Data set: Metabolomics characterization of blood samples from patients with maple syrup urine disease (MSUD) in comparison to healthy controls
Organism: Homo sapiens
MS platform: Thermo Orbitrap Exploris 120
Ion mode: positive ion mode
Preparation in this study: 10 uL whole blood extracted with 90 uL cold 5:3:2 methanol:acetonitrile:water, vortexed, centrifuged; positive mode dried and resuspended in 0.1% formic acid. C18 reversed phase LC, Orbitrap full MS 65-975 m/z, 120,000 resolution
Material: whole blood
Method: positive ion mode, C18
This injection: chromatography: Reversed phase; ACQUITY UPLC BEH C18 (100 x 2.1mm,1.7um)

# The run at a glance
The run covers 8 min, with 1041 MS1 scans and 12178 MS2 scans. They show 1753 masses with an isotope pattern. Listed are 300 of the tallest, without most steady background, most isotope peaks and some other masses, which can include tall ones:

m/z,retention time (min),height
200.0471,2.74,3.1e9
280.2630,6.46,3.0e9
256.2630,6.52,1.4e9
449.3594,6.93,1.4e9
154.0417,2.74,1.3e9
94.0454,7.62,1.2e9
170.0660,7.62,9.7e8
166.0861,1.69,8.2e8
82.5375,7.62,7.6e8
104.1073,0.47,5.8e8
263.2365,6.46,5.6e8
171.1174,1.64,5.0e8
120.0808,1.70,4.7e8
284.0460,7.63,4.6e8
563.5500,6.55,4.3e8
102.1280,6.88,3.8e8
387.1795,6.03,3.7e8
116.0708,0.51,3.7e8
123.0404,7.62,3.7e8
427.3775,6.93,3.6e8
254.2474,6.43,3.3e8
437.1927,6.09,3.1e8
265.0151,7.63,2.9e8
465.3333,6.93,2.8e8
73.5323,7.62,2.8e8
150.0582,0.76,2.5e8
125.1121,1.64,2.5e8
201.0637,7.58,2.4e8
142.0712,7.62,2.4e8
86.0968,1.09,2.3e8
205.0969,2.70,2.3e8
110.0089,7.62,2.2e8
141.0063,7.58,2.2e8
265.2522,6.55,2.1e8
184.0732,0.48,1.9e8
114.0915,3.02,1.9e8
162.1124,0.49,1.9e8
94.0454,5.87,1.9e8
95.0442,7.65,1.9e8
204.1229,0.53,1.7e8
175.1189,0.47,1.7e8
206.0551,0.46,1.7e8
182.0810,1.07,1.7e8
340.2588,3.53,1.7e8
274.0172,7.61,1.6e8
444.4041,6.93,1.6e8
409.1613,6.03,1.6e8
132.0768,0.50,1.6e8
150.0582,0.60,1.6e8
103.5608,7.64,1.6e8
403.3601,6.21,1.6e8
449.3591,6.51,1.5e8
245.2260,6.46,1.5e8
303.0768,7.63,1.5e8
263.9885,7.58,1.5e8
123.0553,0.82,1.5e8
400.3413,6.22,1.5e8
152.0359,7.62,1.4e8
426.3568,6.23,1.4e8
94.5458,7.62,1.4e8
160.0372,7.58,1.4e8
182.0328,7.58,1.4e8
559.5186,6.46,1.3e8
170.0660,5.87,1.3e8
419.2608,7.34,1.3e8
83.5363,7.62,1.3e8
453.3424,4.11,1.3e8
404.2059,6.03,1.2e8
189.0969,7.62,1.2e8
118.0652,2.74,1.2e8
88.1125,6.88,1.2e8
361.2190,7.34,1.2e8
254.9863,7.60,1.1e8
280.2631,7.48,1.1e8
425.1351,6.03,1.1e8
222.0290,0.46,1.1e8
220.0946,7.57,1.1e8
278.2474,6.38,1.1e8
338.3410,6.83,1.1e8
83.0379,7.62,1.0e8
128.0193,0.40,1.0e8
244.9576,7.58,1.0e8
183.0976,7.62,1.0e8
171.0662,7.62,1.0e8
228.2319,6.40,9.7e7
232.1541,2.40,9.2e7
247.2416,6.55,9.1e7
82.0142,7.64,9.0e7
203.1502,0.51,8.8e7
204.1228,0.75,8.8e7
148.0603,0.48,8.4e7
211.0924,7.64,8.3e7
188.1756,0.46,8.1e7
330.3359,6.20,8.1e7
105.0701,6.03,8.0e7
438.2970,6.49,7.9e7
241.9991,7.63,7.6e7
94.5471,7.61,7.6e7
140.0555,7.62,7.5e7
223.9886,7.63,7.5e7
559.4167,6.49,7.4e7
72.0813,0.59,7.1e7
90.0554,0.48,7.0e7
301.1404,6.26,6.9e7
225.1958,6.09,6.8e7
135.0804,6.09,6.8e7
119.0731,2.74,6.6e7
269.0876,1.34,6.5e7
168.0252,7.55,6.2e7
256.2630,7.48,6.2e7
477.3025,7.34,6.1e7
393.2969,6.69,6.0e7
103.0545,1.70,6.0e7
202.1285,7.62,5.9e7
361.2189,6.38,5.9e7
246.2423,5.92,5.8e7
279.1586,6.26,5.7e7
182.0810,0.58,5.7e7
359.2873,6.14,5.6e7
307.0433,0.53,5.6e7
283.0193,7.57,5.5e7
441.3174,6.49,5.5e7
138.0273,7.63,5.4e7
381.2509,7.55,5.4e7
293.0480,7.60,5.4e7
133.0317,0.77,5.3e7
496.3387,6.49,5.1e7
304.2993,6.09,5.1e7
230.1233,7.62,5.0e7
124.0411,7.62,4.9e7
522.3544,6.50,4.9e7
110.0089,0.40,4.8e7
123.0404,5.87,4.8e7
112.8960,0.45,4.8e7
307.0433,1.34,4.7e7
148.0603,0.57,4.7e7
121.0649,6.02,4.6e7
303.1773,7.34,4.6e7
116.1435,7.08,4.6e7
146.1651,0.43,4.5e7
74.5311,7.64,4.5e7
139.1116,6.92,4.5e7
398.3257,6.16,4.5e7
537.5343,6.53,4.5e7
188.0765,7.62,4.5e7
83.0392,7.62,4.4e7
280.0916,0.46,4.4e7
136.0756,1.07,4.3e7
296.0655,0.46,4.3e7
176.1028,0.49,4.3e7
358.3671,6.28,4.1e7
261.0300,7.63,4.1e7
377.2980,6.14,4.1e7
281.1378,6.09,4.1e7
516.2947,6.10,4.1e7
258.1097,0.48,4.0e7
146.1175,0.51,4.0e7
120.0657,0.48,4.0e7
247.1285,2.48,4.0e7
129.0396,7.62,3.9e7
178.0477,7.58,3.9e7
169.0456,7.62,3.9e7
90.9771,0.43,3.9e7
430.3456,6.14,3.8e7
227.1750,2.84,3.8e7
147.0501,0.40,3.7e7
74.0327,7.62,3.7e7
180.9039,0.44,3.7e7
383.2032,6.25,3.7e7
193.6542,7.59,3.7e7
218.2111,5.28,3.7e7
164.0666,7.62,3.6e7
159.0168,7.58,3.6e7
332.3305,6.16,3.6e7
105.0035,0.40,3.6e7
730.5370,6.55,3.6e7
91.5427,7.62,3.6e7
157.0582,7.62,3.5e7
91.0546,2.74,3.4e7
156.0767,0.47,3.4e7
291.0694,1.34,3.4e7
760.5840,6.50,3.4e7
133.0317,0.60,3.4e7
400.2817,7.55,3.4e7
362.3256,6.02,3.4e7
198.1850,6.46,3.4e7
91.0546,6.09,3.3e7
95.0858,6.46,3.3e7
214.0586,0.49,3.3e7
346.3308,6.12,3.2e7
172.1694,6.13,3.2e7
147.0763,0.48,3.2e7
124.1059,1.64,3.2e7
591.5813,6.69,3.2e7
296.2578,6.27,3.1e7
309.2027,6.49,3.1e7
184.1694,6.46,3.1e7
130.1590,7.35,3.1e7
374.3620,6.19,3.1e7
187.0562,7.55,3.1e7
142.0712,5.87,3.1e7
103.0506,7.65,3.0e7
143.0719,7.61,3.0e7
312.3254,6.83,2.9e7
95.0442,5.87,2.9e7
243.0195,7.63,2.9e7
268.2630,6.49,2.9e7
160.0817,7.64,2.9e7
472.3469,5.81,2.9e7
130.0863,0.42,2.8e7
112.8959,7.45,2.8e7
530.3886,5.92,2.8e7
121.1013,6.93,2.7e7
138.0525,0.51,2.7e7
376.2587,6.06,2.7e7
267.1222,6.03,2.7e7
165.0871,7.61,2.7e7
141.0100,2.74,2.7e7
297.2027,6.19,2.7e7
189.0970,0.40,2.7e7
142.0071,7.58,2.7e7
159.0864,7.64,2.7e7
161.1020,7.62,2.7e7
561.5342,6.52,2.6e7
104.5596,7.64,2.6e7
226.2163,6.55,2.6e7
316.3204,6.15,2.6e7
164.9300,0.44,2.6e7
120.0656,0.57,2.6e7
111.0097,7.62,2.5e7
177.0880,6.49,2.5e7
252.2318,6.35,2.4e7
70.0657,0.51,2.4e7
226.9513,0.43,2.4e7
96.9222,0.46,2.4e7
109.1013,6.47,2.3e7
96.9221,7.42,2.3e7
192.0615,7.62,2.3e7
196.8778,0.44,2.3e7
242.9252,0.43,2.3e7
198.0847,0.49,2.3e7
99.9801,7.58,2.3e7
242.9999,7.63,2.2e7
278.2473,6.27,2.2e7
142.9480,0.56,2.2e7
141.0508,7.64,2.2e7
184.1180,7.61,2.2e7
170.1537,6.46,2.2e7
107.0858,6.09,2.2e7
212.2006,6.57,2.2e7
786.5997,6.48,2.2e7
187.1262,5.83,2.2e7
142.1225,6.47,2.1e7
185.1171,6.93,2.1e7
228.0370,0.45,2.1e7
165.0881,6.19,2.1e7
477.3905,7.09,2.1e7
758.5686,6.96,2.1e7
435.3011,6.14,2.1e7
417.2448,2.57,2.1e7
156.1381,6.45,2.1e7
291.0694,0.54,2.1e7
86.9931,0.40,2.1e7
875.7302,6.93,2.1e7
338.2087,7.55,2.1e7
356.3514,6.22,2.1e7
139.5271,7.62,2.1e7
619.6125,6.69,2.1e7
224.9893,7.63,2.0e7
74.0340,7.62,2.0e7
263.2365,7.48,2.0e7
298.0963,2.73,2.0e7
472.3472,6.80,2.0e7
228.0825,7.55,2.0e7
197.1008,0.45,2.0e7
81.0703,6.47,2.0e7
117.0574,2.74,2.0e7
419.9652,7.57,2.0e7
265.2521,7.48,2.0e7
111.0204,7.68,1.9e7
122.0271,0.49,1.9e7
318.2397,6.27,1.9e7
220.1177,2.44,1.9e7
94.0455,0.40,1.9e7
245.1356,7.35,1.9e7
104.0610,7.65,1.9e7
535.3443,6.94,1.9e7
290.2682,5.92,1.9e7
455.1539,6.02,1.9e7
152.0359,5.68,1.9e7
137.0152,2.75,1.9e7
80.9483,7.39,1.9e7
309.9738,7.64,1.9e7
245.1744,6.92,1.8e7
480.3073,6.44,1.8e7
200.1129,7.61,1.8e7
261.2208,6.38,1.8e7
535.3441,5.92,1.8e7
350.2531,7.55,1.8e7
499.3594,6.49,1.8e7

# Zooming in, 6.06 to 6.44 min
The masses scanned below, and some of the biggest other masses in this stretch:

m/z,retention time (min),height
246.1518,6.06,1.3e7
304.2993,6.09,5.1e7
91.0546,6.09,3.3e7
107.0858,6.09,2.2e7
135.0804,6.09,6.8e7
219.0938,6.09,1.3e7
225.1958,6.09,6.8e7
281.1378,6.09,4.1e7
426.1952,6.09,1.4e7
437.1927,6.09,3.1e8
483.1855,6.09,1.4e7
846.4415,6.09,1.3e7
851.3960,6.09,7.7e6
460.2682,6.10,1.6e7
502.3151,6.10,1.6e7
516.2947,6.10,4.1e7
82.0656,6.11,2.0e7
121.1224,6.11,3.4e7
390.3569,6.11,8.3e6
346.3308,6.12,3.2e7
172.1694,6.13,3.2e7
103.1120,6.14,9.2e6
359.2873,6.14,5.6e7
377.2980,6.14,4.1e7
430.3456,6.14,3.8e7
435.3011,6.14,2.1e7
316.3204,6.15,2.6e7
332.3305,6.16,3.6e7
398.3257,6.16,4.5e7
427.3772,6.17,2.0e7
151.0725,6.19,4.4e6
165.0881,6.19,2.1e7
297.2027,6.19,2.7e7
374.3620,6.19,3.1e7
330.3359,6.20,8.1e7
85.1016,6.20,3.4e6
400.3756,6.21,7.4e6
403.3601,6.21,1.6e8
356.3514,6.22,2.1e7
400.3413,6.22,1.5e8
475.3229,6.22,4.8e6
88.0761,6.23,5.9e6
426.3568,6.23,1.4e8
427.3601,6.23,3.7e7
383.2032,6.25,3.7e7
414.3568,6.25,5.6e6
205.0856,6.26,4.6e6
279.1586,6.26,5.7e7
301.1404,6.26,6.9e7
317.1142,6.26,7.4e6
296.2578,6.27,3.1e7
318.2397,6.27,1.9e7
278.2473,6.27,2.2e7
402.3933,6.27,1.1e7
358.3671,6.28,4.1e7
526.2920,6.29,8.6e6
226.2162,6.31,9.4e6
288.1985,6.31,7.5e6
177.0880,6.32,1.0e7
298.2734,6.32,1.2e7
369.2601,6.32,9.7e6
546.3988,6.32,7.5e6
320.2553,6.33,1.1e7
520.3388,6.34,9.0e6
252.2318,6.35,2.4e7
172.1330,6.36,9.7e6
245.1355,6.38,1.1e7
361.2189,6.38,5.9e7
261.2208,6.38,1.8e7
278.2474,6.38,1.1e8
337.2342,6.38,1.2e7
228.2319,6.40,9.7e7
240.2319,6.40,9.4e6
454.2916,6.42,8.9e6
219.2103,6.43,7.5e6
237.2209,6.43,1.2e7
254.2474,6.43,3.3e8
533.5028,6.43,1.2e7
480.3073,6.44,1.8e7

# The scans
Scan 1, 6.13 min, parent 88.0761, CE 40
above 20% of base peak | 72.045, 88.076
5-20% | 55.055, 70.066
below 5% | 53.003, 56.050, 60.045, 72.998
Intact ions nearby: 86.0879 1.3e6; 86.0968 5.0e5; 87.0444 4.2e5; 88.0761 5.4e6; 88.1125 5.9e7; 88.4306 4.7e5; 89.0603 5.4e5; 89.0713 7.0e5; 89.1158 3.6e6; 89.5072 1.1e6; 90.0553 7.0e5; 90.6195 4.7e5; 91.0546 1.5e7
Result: Likely formula C4H9NO ([M+H]+, ion C4H10NO+). The spectrum may be mixed.
Possible structures for C4H9NO [M+H]+ (probability): Butyramide, CCCC(N)=O: 18%; Dimethylacetamide, CC(=O)N(C)C: 15%; Isobutyramide, CC(C)C(N)=O: 6%; 3-aminobut-3-en-1-ol, C=C(N)CCO: 6%; something else: 55%
Assigned peaks: 56.050 C3H6N+ (loss of CH4O); 60.045 C2H6NO+ (loss of C2H4); 70.066 C4H8N+ (loss of H2O); 72.045 C3H6NO+ (loss of CH4); 88.076 precursor

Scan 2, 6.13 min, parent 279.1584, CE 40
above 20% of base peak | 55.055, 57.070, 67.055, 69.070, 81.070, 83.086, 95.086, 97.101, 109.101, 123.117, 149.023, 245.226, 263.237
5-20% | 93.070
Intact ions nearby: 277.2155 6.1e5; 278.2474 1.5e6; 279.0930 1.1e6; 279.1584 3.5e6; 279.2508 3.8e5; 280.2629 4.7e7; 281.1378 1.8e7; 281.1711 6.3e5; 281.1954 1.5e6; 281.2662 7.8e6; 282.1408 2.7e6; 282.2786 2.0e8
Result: Likely formula C16H22O4 ([M+H]+, ion C16H23O4+). Class: Benzene and substituted derivatives.
Assigned peaks: 55.055 C4H7+; 57.070 C4H9+; 67.055 C5H7+; 69.070 C5H9+; 81.070 C6H9+; 83.086 C6H11+; 93.070 C7H9+; 95.086 C7H11+; 97.101 C7H13+; 109.101 C8H13+; 123.117 C9H15+; 149.023 C8H5O3+

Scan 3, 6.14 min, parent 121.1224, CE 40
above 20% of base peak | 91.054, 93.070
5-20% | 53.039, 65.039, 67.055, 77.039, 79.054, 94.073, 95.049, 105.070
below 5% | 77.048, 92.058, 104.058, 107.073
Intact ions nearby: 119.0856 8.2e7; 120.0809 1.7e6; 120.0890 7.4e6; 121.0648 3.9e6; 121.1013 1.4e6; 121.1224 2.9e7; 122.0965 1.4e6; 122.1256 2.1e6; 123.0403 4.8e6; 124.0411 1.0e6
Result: No annotation.

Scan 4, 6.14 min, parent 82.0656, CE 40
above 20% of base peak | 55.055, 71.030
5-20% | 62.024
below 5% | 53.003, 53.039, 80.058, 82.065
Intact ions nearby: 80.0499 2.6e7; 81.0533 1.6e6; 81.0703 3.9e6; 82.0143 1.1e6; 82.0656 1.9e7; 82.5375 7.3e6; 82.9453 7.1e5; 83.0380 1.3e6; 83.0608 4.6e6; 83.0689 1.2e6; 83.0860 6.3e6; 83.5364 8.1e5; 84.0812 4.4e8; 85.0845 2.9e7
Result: Tentative composition C5H8N+.
Assigned peaks: 55.055 C4H7+ (loss of HCN)

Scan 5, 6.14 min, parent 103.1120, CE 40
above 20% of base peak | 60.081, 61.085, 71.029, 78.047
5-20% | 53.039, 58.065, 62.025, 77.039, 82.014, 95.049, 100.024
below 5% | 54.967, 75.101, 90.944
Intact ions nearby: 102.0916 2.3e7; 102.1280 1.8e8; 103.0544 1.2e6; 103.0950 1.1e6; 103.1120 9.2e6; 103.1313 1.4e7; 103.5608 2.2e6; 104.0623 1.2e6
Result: Low-mass fragments fit 60.081 C3H10N+, 58.065 C3H8N+. The spectrum may be mixed.

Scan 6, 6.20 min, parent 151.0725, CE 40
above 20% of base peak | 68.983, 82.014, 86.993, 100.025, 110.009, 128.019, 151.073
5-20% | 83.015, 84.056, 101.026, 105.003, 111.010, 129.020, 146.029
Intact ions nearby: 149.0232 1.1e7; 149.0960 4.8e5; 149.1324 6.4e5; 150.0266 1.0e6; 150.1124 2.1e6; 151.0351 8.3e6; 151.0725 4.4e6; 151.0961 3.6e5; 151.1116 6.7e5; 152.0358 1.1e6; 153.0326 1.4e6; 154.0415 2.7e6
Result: Low-mass fragments fit 84.056 C3H6N3+. The spectrum may be mixed.

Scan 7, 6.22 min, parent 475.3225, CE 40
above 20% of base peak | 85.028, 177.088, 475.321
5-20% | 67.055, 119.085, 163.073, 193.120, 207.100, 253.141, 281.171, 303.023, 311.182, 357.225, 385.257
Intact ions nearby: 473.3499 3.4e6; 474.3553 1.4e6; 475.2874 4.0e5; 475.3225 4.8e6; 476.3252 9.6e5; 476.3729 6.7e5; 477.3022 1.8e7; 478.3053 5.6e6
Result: Low-mass fragments fit 119.085 C9H11+, 85.028 C4H5O2+.

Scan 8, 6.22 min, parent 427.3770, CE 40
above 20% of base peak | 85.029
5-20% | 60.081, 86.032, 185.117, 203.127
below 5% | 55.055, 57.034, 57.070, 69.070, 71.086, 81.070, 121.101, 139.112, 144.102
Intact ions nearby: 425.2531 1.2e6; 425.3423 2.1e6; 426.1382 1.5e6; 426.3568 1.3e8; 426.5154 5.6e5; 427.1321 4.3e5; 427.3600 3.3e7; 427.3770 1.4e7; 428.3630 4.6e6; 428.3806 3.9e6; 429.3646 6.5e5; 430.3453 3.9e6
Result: Tentative composition C26H51O4+. This spectrum alone may not be enough to confirm it. The spectrum may be mixed.
Possible structures for C26H50O4 [M+H]+ (probability): bis (2ethylhexyl) sebacate, CCCCC(CC)COC(=O)CCCCCCCCC(=O)OCC(CC)CCCC: 19%; Dioctyl sebacate, CCCCCCCCOC(=O)CCCCCCCCC(=O)OCCCCCCCC: 11%; bis(6-methylheptyl) decanedioate, CC(C)CCCCCOC(=O)CCCCCCCCC(=O)OCCCCCC(C)C: 3%; something else: 67%
Assigned peaks: 57.070 C4H9+; 69.070 C5H9+; 71.086 C5H11+; 85.029 C4H5O2+; 121.101 C9H13+; 139.112 C9H15O+; 185.117 C10H17O3+; 203.127 C10H19O4+

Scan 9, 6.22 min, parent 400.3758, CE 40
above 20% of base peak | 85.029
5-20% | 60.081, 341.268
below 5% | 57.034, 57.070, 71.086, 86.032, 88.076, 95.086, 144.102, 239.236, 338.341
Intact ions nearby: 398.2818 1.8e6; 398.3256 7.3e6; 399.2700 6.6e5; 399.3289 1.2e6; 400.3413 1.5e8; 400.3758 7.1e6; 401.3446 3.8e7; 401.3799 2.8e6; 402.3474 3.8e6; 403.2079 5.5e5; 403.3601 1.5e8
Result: Tentative composition C24H50NO3+. The spectrum may be mixed.
Possible structures for C24H49NO3 [M+H]+ (probability): CCCCCCCCCCCCCCCCCOC(CC(=O)[O-])C[N+](C)(C)C (in silico): 17%; something else: 83%
Assigned peaks: 60.081 C3H10N+; 85.029 C4H5O2+

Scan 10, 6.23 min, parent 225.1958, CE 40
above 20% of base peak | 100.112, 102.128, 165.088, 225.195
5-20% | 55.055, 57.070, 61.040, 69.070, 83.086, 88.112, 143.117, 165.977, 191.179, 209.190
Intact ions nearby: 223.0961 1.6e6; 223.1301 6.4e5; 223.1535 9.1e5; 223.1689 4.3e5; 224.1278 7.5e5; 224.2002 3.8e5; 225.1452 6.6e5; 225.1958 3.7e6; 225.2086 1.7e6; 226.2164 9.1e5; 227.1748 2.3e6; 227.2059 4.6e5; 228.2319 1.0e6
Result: [M+H]+ of C13H24N2O, probably Dicyclohexylurea, O=C(NC1CCCCC1)NC1CCCCC1. Class: Organic carbonic acids and derivatives.
Possible structures for C13H24N2O [M+H]+ (probability): Dicyclohexylurea, O=C(NC1CCCCC1)NC1CCCCC1: 83%; something else: 17%
Assigned peaks: 55.055 C4H7+; 57.070 C4H9+; 69.070 C5H9+; 83.086 C6H11+ (piece *C1CCCCC1); 88.112 C5H14N+; 100.112 C6H14N+ (piece *NC1CCCCC1); 102.128 C6H16N+; 143.117 C7H15N2O+ (piece *NC(=O)NC1CCCCC1); 225.195 precursor

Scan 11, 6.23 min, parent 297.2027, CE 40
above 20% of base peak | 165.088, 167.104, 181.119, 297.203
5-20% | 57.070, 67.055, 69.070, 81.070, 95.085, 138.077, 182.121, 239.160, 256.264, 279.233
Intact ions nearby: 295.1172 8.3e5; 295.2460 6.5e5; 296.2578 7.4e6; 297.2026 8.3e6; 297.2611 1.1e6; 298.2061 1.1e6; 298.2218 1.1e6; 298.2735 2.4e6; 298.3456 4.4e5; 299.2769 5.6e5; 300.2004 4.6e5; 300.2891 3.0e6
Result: Tentative formulas, best first: C13H25N6O2+ 0.33. Low-mass fragments fit 138.077 C5H8N5+, 95.085 C7H11+, 81.070 C6H9+, 69.070 C5H9+, 67.055 C5H7+, 57.070 C4H9+.

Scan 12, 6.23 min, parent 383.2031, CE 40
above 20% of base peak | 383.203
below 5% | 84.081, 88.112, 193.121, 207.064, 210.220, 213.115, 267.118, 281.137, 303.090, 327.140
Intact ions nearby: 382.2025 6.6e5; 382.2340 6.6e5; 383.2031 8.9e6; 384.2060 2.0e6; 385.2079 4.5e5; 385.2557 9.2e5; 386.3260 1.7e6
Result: Losses from the precursor: C4H8 to 327.140. Low-mass fragments fit 88.112 C5H14N+, 84.081 C5H10N+. Commonly read as 84.081 (lysine or pipecolate immonium), though other structures fit.

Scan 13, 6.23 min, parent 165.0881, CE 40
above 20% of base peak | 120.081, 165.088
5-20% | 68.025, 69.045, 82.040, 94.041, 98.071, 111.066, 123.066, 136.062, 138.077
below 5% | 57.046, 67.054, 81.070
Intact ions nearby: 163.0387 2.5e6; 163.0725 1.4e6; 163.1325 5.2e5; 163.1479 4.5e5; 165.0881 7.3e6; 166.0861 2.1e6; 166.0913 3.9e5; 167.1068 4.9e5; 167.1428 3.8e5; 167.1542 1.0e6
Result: Tentative composition C6H9N6+. This spectrum alone may not be enough to confirm it.
Assigned peaks: 57.046 C2H5N2+; 69.045 C3H5N2+ (loss of C3H4N4); 82.040 C3H4N3+ (loss of C3H5N3); 94.041 C4H4N3+ (loss of C2H5N3); 98.071 C4H8N3+ (loss of C2HN3); 111.066 C4H7N4+ (loss of C2H2N2); 123.066 C5H7N4+ (loss of CH2N2); 136.062 C5H6N5+ (loss of CH3N); 138.077 C5H8N5+ (loss of HCN); 165.088 precursor

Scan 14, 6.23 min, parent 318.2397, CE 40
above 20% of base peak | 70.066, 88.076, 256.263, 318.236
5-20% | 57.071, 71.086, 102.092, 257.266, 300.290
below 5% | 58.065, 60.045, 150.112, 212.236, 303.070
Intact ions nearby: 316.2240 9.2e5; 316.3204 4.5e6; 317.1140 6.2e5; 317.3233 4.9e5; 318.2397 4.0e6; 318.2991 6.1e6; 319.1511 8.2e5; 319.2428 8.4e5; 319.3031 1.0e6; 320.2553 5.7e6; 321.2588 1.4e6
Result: Low-mass fragments fit 102.092 C5H12NO+, 88.076 C4H10NO+, 71.086 C5H11+, 70.066 C4H8N+, 57.071 C4H9+. Commonly read as 70.066 (proline immonium), though other structures fit. The spectrum may be mixed.

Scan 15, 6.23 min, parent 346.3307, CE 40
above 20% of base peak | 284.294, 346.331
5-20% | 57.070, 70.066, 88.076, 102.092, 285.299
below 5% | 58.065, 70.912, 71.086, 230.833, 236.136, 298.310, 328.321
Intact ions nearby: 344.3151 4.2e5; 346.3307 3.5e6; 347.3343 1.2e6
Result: [M+H]+ of C20H43NO3; a weak lead is 2-[2-(2-hydroxyethoxy)ethyl-tetradecylamino]ethanol, CCCCCCCCCCCCCCN(CCO)CCOCCO or something close to it.
Assigned peaks: 57.070 C4H9+; 58.065 C3H8N+; 70.066 C4H8N+; 71.086 C5H11+; 88.076 C4H10NO+; 102.092 C5H12NO+; 284.294 C18H38NO+ (loss of C2H6O2); 298.310 C19H40NO+ (loss of CH4O2); 328.321 C20H42NO2+ (loss of H2O); 346.331 precursor

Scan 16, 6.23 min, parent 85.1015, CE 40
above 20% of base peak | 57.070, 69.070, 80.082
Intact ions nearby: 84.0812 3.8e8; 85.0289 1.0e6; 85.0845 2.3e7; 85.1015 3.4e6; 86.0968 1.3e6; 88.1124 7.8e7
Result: Tentative composition C6H13+. The spectrum may be mixed.
Assigned peaks: 57.070 C4H9+ (loss of C2H4); 69.070 C5H9+ (loss of CH4)

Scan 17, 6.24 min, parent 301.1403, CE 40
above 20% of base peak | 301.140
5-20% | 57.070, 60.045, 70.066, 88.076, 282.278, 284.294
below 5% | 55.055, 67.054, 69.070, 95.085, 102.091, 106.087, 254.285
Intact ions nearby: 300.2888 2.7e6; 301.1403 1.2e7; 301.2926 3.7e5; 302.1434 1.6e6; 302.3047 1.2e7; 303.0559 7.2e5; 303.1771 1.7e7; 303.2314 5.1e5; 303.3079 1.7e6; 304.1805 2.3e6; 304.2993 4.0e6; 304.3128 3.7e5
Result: Elutes with scan 2, and the two masses fit one molecule, C16H22O4, as [M+H]+ there and [M+Na]+ here. Going by this scan only: Low-mass fragments fit 106.087 C4H12NO2+, 95.085 C7H11+, 88.076 C4H10NO+, 70.066 C4H8N+, 69.070 C5H9+, 67.054 C5H7+, 60.045 C2H6NO+, 57.070 C4H9+, 55.055 C4H7+. Commonly read as 70.066 (proline immonium), though other structures fit.

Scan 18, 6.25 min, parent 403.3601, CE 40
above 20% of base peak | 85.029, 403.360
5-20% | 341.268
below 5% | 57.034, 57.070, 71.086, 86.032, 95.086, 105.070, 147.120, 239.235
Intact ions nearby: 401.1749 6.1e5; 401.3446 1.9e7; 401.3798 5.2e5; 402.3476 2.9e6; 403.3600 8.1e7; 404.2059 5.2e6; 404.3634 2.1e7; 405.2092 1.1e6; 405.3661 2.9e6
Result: Tentative formulas, best first: C24H51O2S+ 0.18. Low-mass fragments fit 85.029 C4H5O2+.

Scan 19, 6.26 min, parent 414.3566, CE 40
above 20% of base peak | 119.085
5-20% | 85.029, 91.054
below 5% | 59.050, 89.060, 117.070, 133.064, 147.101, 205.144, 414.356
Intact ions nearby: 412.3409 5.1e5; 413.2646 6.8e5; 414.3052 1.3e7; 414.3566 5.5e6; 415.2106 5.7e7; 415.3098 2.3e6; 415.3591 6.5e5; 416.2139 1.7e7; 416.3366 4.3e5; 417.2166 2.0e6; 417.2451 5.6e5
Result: Tentative composition C24H48NO4+. The spectrum may be mixed.
Assigned peaks: 85.029 C4H5O2+; 91.054 C7H7+; 119.085 C9H11+; 414.356 precursor

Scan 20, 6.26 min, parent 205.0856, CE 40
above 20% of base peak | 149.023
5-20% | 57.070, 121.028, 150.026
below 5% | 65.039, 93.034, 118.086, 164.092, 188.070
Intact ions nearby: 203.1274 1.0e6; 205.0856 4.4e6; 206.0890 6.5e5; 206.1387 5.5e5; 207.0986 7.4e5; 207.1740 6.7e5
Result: [M+H-H2O]+ of C12H14O4, probably Monobutyl phthalate, CCCCOC(=O)c1ccccc1C(=O)O. Class: Benzene and substituted derivatives.
Possible structures for C12H14O4 [M+H-H2O]+ (probability): Monobutyl phthalate, CCCCOC(=O)c1ccccc1C(=O)O: 82%; something else: 18%
Assigned peaks: 57.070 C4H9+ (piece *CCCC); 121.028 C7H5O2+ (piece *c1ccccc1C(=O)O); 149.023 C8H5O3+ (piece *C(=O)c1ccccc1C(=O)O)

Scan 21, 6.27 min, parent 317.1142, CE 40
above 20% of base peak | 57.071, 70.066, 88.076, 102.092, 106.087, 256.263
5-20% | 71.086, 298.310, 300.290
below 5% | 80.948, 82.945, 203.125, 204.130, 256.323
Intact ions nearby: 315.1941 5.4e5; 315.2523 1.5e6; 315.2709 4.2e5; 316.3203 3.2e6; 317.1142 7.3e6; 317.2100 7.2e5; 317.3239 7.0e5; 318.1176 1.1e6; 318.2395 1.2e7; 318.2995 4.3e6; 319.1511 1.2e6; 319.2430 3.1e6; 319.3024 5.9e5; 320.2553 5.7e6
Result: Appears at about the same time as scan 2, and the two masses fit one molecule, C16H22O4, as [M+H]+ there and [M+K]+ here. Going by this scan only: Low-mass fragments fit 106.087 C4H12NO2+, 102.092 C5H12NO+, 88.076 C4H10NO+, 71.086 C5H11+, 70.066 C4H8N+, 57.071 C4H9+. Commonly read as 70.066 (proline immonium), though other structures fit.

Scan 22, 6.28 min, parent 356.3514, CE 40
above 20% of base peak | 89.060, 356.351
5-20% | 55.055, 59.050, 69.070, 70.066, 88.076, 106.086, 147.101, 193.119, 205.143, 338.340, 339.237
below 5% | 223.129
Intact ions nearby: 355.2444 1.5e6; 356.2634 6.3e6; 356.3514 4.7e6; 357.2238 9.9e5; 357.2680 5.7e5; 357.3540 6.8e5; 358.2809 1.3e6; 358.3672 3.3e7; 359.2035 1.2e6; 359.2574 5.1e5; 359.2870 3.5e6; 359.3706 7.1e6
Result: Tentative composition C22H46NO2+. The spectrum may be mixed.
Assigned peaks: 55.055 C4H7+; 59.050 C3H7O+; 69.070 C5H9+; 70.066 C4H8N+; 88.076 C4H10NO+; 106.086 C4H12NO2+; 356.351 precursor

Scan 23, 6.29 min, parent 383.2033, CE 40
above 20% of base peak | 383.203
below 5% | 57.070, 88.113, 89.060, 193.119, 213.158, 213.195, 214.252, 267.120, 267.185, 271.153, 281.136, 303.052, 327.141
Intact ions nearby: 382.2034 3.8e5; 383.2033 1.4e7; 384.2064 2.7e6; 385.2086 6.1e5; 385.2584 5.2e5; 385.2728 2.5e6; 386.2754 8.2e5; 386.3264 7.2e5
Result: [M+Na]+ of C18H32O7; a weak lead is Tributyl citrate, CCCCOC(=O)CC(O)(CC(=O)OCCCC)C(=O)OCCCC or something close to it. Class: Carboxylic acids and derivatives.
Possible structures for C18H32O7 [M+Na]+ (probability): Tributyl citrate, CCCCOC(=O)CC(O)(CC(=O)OCCCC)C(=O)OCCCC: 34%; tris(2-methylpropyl) 2-hydroxypropane-1,2,3-tricarboxylate, CC(C)COC(=O)CC(O)(CC(=O)OCC(C)C)C(=O)OCC(C)C: 9%; something else: 57%
Assigned peaks: 57.070 C4H9+; 89.060 C4H9O2+; 267.120 C12H20NaO5+; 271.153 C14H23O5+; 281.136 C13H22NaO5+; 327.141 C14H24NaO7+ (loss of C4H8); 383.203 precursor

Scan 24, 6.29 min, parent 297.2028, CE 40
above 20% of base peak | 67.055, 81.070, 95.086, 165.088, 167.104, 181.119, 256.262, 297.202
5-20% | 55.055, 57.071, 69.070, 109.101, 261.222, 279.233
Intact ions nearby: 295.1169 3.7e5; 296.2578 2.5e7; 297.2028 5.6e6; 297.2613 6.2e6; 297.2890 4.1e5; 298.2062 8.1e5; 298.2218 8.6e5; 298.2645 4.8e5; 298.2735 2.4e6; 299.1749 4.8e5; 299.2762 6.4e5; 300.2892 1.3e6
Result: Low-mass fragments fit 95.086 C7H11+, 81.070 C6H9+, 69.070 C5H9+, 67.055 C5H7+, 57.071 C4H9+, 55.055 C4H7+. The spectrum may be mixed.

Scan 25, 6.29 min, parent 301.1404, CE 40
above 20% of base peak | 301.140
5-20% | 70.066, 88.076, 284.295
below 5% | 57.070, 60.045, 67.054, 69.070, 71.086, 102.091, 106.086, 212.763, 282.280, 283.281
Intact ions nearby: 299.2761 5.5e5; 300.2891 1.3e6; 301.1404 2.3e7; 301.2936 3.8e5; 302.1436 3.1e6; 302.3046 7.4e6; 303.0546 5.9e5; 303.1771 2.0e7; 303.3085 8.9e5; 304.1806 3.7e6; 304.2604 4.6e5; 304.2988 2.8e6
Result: Appears at about the same time as scan 2, and together they fit one molecule, C16H22O4, as [M+H]+ there and [M+Na]+ here. Without that clue: Low-mass fragments fit 106.086 C4H12NO2+, 88.076 C4H10NO+, 71.086 C5H11+, 70.066 C4H8N+, 69.070 C5H9+, 67.054 C5H7+, 60.045 C2H6NO+, 57.070 C4H9+. Commonly read as 70.066 (proline immonium), though other structures fit.

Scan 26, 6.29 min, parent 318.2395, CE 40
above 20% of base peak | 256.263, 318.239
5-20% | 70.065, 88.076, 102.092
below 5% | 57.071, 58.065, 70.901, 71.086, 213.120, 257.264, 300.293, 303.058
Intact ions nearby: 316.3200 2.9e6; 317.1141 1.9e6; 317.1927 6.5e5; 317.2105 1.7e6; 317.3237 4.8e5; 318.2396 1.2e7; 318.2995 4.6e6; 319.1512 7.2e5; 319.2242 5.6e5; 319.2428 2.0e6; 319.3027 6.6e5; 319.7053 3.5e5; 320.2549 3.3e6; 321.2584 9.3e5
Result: Low-mass fragments fit 102.092 C5H12NO+, 88.076 C4H10NO+, 71.086 C5H11+, 70.065 C4H8N+. Commonly read as 70.065 (proline immonium), though other structures fit.

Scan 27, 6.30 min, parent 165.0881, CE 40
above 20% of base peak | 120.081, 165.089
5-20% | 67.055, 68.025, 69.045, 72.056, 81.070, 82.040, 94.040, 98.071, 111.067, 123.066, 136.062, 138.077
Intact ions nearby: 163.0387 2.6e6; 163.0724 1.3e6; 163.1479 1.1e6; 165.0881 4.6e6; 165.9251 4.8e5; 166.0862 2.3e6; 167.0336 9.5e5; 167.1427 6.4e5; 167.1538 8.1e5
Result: Tentative composition C6H9N6+. This spectrum alone may not be enough to confirm it.
Assigned peaks: 69.045 C3H5N2+ (loss of C3H4N4); 82.040 C3H4N3+ (loss of C3H5N3); 94.040 C4H4N3+ (loss of C2H5N3); 98.071 C4H8N3+ (loss of C2HN3); 111.067 C4H7N4+ (loss of C2H2N2); 123.066 C5H7N4+ (loss of CH2N2); 136.062 C5H6N5+ (loss of CH3N); 138.077 C5H8N5+ (loss of HCN); 165.089 precursor

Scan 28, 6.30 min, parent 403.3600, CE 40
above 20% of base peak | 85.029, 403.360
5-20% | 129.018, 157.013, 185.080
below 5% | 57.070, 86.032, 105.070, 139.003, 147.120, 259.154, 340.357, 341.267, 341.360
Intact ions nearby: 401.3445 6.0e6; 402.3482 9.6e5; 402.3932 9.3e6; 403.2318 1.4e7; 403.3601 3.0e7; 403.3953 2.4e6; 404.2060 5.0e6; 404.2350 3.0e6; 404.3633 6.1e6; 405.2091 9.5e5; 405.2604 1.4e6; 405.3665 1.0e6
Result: Tentative formulas, best first: C24H51O2S+ 0.08. Low-mass fragments fit 85.029 C4H5O2+.

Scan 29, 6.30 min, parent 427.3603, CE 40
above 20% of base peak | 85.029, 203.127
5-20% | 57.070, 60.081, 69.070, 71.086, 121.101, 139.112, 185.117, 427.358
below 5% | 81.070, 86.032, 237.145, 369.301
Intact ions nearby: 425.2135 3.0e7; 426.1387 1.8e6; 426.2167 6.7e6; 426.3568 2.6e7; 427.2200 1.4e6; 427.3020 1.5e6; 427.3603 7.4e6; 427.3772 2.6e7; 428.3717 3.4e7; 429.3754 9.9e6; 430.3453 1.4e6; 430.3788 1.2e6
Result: Tentative composition C25H48NO4+. What was isolated is the M+1 isotope of that ion. The spectrum may be mixed.

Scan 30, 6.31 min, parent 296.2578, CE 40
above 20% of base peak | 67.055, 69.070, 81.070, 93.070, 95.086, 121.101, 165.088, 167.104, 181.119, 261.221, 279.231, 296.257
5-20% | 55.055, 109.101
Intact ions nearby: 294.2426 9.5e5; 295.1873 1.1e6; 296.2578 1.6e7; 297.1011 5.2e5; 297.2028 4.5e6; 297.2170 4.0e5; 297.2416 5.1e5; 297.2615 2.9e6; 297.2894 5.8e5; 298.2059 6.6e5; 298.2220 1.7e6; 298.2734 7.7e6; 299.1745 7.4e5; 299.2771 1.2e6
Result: Ion formula C18H34NO2+; adduct and structure open.
Assigned peaks: 55.055 C4H7+; 67.055 C5H7+; 69.070 C5H9+; 81.070 C6H9+; 93.070 C7H9+; 95.086 C7H11+; 109.101 C8H13+; 121.101 C9H13+; 261.221 C18H29O+ (loss of H2O + NH3); 296.257 precursor

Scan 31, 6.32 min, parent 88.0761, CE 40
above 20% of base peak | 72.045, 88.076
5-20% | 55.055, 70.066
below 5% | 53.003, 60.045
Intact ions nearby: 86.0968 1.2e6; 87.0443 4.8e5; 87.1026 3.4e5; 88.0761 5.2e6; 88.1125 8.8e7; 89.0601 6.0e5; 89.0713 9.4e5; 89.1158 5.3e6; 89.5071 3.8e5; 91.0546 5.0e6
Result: Likely formula C4H9NO ([M+H]+, ion C4H10NO+). The spectrum may be mixed.
Possible structures for C4H9NO [M+H]+ (probability): Butyramide, CCCC(N)=O: 18%; Dimethylacetamide, CC(=O)N(C)C: 15%; Isobutyramide, CC(C)C(N)=O: 6%; 3-aminobut-3-en-1-ol, C=C(N)CCO: 6%; something else: 55%
Assigned peaks: 60.045 C2H6NO+ (loss of C2H4); 70.066 C4H8N+ (loss of H2O); 72.045 C3H6NO+ (loss of CH4); 88.076 precursor

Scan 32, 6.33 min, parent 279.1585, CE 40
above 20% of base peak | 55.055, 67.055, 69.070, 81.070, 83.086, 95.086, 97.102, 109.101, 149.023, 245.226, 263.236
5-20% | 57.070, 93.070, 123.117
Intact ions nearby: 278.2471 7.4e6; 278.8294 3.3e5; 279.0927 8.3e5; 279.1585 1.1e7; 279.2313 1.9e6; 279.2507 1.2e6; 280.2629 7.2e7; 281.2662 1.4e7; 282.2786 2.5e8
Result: [M+H]+ of C16H22O4; a weak lead is Dibutyl phthalate, CCCCOC(=O)c1ccccc1C(=O)OCCCC or something close to it. Class: Benzene and substituted derivatives.
Assigned peaks: 55.055 C4H7+; 57.070 C4H9+; 67.055 C5H7+; 69.070 C5H9+; 81.070 C6H9+; 83.086 C6H11+; 93.070 C7H9+; 95.086 C7H11+; 97.102 C7H13+; 109.101 C8H13+; 123.117 C9H15+; 149.023 C8H5O3+

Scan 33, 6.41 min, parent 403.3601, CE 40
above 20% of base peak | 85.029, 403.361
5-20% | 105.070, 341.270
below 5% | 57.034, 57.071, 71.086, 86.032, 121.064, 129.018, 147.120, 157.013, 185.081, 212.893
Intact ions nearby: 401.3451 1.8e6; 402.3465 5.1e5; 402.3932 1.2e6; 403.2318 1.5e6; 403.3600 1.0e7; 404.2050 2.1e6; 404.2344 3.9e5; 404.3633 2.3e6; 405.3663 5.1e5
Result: Tentative formulas, best first: C24H51O2S+ 0.16. Low-mass fragments fit 105.070 C8H9+, 85.029 C4H5O2+.

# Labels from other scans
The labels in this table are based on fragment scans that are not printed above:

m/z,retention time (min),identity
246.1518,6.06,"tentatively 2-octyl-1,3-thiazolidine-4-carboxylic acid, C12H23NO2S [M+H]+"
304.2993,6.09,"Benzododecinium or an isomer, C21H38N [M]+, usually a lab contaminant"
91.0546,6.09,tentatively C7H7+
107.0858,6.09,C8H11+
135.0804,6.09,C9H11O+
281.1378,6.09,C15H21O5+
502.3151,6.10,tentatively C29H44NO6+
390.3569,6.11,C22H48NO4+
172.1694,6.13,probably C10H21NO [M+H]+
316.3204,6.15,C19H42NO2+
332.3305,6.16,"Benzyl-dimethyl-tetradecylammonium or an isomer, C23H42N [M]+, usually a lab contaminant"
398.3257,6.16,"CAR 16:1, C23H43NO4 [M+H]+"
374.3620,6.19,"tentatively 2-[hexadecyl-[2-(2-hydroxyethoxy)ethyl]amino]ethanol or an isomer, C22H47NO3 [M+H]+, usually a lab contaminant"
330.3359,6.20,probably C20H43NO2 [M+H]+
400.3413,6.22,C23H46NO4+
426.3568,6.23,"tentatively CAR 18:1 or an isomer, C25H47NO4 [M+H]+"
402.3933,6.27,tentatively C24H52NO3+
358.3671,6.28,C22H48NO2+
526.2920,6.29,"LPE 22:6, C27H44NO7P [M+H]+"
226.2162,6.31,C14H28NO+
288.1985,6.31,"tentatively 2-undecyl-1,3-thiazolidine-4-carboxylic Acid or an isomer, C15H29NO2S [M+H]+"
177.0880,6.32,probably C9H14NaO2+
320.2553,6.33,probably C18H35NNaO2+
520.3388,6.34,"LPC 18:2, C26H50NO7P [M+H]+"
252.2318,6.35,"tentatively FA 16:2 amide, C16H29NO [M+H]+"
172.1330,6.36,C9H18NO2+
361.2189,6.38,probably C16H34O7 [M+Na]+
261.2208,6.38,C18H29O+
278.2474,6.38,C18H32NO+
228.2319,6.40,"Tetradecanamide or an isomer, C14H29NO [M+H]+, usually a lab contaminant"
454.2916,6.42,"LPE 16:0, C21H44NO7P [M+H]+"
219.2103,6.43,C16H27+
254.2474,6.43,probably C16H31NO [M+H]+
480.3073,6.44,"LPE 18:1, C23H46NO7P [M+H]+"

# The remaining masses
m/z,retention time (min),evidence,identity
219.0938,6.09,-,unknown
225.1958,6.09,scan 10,"likely Dicyclohexylurea, C13H24N2O [M+H]+, usually a lab contaminant"
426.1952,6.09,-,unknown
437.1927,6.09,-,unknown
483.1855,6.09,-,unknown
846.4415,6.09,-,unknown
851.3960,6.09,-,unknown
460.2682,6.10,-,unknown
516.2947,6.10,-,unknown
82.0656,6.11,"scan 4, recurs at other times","tentatively C5H8N+ (perhaps background, or a peak's tail)"
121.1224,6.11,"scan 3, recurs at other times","unknown (perhaps background, or a peak's tail)"
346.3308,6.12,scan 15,"tentatively 2-[2-(2-hydroxyethoxy)ethyl-tetradecylamino]ethanol or an isomer, C20H43NO3 [M+H]+, usually a lab contaminant"
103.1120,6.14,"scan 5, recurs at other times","unknown (perhaps background, or a peak's tail)"
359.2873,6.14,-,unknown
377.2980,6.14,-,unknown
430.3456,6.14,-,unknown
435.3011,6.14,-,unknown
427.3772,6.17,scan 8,tentatively C26H51O4+ (the spectrum may be mixed)
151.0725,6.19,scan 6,unknown
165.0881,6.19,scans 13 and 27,tentatively C6H9N6+
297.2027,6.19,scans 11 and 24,unknown
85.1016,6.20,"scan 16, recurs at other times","tentatively C6H13+ (the spectrum may be mixed) (perhaps background, or a peak's tail)"
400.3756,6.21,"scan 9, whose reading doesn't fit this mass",unknown
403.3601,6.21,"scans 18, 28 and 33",unknown
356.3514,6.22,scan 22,tentatively C22H46NO2+ (the spectrum may be mixed)
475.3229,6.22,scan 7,unknown
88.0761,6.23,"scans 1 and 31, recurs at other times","probably C4H9NO [M+H]+ (the spectrum may be mixed) (perhaps background, or a peak's tail)"
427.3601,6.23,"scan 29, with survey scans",probably an isotope peak of 426.3568
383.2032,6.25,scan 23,"tentatively Tributyl citrate or an isomer, C18H32O7 [M+Na]+, usually a lab contaminant"
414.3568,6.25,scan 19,tentatively C24H48NO4+ (the spectrum may be mixed)
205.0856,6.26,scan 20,"likely Monobutyl phthalate, C12H14O4 [M+H-H2O]+, usually a lab contaminant"
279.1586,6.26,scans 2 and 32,"tentatively Dibutyl phthalate or an isomer, C16H22O4 [M+H]+, usually a lab contaminant"
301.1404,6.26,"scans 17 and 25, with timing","probably [M+Na]+ of the molecule that gives 279.1586 (tentatively Dibutyl phthalate or an isomer), usually a lab contaminant"
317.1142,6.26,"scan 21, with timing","probably [M+K]+ of the molecule that gives 279.1586 (tentatively Dibutyl phthalate or an isomer), usually a lab contaminant"
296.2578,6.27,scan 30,"C18H34NO2+, which with 318.2397 and 278.2473 fits [M+H]+ of C18H33NO2"
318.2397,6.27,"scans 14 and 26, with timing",probably [M+Na]+ of the molecule that gives 296.2578 (C18H33NO2)
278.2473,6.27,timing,probably [M+H-H2O]+ of the molecule that gives 296.2578 (C18H33NO2)
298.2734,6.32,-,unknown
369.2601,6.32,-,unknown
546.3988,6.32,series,"likely an ethoxylated polymer, in a series 44.026 Da apart in neutral mass"
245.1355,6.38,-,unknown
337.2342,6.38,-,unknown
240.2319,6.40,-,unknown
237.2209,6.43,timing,probably [M+H-NH3]+ of the molecule that gives 254.2474 (C16H31NO)
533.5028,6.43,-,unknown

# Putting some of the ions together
- At 6.26 min, 3 masses probably come from one molecule, tentatively Dibutyl phthalate or an isomer (C16H22O4), usually a lab contaminant: 279.1586 [M+H]+, 301.1404 [M+Na]+ and 317.1142 [M+K]+.
- At 6.27 min, 3 masses probably come from one molecule, C18H33NO2: 296.2578 [M+H]+, 318.2397 [M+Na]+ and 278.2473 [M+H-H2O]+.
- At 6.43 min, 2 masses probably come from one molecule, C16H31NO: 254.2474 [M+H]+ and 237.2209 [M+H-NH3]+.